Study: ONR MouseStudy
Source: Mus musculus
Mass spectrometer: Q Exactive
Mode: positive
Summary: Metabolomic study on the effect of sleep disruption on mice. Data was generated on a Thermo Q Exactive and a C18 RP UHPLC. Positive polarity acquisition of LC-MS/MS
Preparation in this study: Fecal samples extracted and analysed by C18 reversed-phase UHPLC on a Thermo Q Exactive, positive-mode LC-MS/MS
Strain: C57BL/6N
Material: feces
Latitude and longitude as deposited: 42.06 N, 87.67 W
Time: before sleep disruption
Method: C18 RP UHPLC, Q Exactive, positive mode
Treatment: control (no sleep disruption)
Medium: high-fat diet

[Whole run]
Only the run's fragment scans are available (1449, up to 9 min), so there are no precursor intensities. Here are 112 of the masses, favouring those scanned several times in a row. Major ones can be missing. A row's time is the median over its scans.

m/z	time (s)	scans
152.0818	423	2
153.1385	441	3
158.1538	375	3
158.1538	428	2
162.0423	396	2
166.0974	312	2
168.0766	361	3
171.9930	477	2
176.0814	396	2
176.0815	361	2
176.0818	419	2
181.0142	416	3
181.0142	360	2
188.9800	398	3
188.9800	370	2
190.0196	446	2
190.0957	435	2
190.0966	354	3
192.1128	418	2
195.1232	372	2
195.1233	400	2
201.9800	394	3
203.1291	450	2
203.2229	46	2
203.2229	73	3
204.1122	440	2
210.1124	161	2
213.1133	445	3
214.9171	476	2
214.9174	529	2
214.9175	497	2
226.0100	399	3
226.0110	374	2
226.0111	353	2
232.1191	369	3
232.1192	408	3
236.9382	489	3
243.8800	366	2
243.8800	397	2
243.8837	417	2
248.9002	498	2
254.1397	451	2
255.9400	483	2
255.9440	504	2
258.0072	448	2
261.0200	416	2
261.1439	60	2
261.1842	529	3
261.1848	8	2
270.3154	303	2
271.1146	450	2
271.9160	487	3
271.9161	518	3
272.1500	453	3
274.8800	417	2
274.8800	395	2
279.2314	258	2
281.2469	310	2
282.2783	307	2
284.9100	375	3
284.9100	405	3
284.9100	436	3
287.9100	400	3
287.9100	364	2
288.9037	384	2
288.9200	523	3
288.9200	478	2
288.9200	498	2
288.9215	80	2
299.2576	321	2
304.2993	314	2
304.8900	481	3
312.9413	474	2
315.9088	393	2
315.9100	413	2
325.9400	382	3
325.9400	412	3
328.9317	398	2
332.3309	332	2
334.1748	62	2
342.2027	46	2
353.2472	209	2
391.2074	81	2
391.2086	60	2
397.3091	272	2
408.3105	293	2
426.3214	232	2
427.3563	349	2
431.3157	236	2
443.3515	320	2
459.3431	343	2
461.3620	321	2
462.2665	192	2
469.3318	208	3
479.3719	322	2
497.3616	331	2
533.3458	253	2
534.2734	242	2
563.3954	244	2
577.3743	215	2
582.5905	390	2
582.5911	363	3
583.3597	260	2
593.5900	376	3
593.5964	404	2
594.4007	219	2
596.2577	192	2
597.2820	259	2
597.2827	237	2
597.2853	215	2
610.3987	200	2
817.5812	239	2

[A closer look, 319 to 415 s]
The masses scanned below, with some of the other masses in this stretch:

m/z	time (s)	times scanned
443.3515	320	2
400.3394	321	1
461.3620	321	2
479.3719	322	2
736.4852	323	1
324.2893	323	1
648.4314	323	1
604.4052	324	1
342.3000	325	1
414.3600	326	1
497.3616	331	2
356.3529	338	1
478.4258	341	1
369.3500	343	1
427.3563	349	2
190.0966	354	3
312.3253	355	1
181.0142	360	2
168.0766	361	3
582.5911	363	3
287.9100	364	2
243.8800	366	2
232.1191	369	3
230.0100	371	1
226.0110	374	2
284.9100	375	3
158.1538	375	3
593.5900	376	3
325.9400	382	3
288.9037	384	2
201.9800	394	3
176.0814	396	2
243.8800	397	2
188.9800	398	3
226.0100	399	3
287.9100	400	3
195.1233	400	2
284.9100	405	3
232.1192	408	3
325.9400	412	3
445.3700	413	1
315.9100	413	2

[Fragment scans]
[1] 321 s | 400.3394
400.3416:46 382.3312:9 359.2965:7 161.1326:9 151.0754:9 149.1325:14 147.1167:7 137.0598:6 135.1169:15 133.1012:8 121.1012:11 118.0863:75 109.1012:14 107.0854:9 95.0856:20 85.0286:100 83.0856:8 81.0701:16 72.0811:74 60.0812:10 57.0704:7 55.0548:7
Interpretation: Composition C23H46NO4+; not identified further.

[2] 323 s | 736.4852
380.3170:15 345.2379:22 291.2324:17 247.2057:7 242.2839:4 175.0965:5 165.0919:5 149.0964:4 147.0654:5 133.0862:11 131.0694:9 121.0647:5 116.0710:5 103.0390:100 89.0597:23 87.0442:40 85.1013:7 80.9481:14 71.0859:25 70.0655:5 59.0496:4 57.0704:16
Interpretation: C37H70NO13+; most likely C37H66O13 as [M+NH4]+. No structure assigned. Likely class: Phenol ethers.
Candidates for C37H66O13 [M+NH4]+, with the chance of each:
0.45 CCCCCCCCCc1ccc(OCCOCCOCCOCCOCCOCCOCCOCCOCCOCCOCC(=O)O)cc1
0.07 CCC(C)CCC(CC)c1ccc(OCCOCCOCCOCCOCCOCCOCCOCCOCCOCCOCC(=O)O)cc1
0.48 none of these

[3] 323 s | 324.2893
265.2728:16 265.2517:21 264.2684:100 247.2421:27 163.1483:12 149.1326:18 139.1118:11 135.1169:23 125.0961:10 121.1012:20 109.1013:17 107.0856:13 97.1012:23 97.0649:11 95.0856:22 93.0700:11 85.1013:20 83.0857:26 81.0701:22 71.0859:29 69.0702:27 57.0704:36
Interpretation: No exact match. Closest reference: FA 18:1 amide ([M+H]+ 282.2791), shifted by +42.0106 (+C2H2O). 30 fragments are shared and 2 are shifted. So [M+H]+ of C20H37NO2. Treat the relationship as a lead only.

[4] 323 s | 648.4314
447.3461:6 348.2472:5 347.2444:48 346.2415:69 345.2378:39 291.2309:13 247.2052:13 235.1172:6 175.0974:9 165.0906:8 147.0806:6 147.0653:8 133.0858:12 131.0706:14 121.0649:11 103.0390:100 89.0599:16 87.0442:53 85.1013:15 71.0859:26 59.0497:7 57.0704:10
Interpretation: C33H62NO11+; most likely C33H58O11 as [M+NH4]+. No structure assigned.
Candidates for C33H58O11 [M+NH4]+, with the chance of each:
0.19 CCCCCCCCCc1ccc(OCCOCCOCCOCCOCCOCCOCCOCCOCC(=O)O)cc1 (in silico)
0.06 CCC(C)CCC(CC)c1ccc(OCCOCCOCCOCCOCCOCCOCCOCCOCC(=O)O)cc1
0.75 none of these

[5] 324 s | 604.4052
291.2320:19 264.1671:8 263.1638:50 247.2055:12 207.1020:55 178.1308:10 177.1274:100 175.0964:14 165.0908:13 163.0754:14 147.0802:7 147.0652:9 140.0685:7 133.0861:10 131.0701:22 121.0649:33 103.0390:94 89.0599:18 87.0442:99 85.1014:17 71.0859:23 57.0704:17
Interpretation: C31H58NO10+; most likely C31H54O10 as [M+NH4]+. No structure assigned.

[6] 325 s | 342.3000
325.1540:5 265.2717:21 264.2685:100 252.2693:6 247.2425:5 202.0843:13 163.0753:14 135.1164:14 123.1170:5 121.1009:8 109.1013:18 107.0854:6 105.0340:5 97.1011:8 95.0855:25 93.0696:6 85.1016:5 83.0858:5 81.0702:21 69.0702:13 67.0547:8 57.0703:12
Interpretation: Likely the lipid Cer 20:1;O2 (C20H39NO3, [M+H]+).

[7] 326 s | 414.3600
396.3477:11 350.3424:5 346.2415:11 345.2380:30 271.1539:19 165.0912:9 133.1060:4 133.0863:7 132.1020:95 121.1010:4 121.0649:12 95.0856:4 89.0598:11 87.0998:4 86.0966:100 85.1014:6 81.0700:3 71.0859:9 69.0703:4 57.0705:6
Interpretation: Composition C24H48NO4+; not identified further. Likely class: Carboxylic acids and derivatives.

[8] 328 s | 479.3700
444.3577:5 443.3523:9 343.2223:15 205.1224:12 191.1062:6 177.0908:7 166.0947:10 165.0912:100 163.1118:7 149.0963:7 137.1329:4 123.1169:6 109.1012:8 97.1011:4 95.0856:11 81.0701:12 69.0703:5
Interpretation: C29H51O5+; most likely C29H50O5 as [M+H]+. No structure assigned. Likely class: Prenol lipids.

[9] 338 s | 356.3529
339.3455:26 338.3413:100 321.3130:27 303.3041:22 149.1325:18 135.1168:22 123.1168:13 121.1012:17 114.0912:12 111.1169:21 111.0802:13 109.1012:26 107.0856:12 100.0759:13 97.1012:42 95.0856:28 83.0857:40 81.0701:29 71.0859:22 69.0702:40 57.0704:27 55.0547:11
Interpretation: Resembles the [M+H]+ spectrum of FA 22:1 (m/z 339.3258); the precursor differs by +H3N. (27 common, 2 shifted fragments) That gives C22H46NO2+. Likely change: ammonia added, most simply the ammonium adduct of the same compound. The link is tentative.

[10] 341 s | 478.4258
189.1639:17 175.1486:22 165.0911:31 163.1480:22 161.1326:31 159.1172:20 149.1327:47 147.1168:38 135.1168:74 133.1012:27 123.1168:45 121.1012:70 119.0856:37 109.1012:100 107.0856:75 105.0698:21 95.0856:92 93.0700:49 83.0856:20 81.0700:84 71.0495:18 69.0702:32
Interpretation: C30H56NO3+; most likely C30H52O3 as [M+NH4]+. No structure assigned. Likely class: Prenol lipids.
Candidates for C30H52O3 [M+NH4]+, with the chance of each:
0.17 Protopanaxadiol, CC(C)=CCCC(C)(O)C1CCC2(C)C1C(O)CC1C3(C)CCC(O)C(C)(C)C3CCC12C
0.06 Cycloartane-3,24,25-triol, CC(CCC(O)C(C)(C)O)C1CCC2(C)C3CCC4C(C)(C)C(O)CCC45CC35CCC12C
0.04 CC(=CCCC=C(C)CCC1C2(C)CCC(O2)C1(C)C)CCC=C(C)CCC(O)C(C)(C)O
0.04 Panaxadiol, CC1(C)CCCC(C)(C2CCC3(C)C2C(O)CC2C4(C)CCC(O)C(C)(C)C4CCC23C)O1
0.69 none of these

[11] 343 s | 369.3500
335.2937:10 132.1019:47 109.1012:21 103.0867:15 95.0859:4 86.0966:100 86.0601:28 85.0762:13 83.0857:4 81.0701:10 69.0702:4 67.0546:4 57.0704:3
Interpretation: By mass alone: 109.1012 C8H13+, 103.0867 C4H11N2O+, 86.0966 C5H12N+, 86.0601 C4H8NO+, 85.0762 C4H9N2+. No formula scored well. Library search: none.

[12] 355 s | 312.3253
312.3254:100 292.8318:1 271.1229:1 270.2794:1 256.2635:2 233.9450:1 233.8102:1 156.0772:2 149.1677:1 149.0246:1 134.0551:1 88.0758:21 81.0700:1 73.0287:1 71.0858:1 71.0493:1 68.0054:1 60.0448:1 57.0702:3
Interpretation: C20H42NO+; most likely C20H41NO as [M+H]+. No structure assigned.
Candidates for C20H41NO [M+H]+, with the chance of each:
0.35 N-hexadecylbutanamide, CCCCCCCCCCCCCCCCNC(=O)CCC
0.04 N-hexadecyl-2-methylpropanamide, CCCCCCCCCCCCCCCCNC(=O)C(C)C
0.61 none of these

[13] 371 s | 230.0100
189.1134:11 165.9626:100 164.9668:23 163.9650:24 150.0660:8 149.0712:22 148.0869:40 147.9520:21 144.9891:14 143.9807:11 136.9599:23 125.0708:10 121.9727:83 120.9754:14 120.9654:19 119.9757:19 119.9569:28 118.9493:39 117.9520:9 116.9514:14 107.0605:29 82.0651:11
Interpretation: Likely inorganic or metal-containing ion.

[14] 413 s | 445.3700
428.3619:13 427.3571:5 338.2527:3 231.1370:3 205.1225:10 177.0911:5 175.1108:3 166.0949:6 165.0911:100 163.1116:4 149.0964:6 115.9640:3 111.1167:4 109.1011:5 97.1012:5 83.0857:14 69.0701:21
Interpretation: C29H49O3+; most likely C29H48O3 as [M+H]+. No structure assigned. Likely class: Prenol lipids.
Candidates for C29H48O3 [M+H]+, with the chance of each:
0.17 Cc1c(C)c2c(c(C)c1O)CC(=O)C(C)(CCCC(C)CCCC(C)CCCC(C)C)O2
0.06 Cc1c(C)c2c(c(C)c1O)CCC(C)(CCCC(C)CCCC(C)CCCC1(C)CO1)O2 (in silico)
0.77 none of these

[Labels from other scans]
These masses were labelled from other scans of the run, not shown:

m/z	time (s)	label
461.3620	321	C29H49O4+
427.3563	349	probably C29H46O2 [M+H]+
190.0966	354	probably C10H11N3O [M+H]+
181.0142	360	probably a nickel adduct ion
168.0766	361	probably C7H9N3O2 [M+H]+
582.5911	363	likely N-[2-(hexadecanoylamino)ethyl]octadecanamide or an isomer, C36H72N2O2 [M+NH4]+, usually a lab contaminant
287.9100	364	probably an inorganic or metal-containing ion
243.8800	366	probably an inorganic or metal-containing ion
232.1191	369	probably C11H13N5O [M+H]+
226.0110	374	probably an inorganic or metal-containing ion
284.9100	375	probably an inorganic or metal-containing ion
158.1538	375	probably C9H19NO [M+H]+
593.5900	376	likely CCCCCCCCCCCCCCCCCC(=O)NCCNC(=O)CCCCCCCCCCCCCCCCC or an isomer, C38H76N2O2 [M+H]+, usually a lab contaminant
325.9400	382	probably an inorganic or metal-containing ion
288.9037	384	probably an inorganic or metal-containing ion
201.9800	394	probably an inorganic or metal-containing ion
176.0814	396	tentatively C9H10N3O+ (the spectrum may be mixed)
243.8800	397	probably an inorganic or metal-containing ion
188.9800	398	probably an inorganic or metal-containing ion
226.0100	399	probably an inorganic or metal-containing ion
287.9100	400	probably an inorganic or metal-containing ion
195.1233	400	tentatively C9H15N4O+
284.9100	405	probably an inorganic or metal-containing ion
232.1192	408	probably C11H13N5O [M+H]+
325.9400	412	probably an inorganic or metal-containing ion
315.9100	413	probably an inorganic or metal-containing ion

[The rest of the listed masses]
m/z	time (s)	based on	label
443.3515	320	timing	probably [M+H-2H2O]+ of the molecule that gives 479.3719 (C29H50O5)
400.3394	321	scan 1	C23H46NO4+
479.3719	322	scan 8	probably C29H50O5 [M+H]+
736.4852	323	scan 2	probably C37H66O13 [M+NH4]+
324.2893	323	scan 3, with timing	probably [M+H-H2O]+ of the molecule that gives 342.3000 (likely Cer 20:1;O2)
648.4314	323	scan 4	probably C33H58O11 [M+NH4]+
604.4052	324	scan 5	probably C31H54O10 [M+NH4]+
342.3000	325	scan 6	likely Cer 20:1;O2, C20H39NO3 [M+H]+
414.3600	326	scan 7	C24H48NO4+
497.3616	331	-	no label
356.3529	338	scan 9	C22H46NO2+
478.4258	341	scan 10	probably C30H52O3 [M+NH4]+
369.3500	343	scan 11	no label
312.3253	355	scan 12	probably C20H41NO [M+H]+
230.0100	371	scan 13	probably an inorganic or metal-containing ion
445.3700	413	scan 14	probably C29H48O3 [M+H]+

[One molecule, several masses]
- At 322 s, 2 masses probably come from one molecule, C29H50O5: 479.3719 [M+H]+ and 443.3515 [M+H-2H2O]+.
- At 325 s, 2 masses probably come from one molecule, likely Cer 20:1;O2 (C20H39NO3): 342.3000 [M+H]+ and 324.2893 [M+H-H2O]+.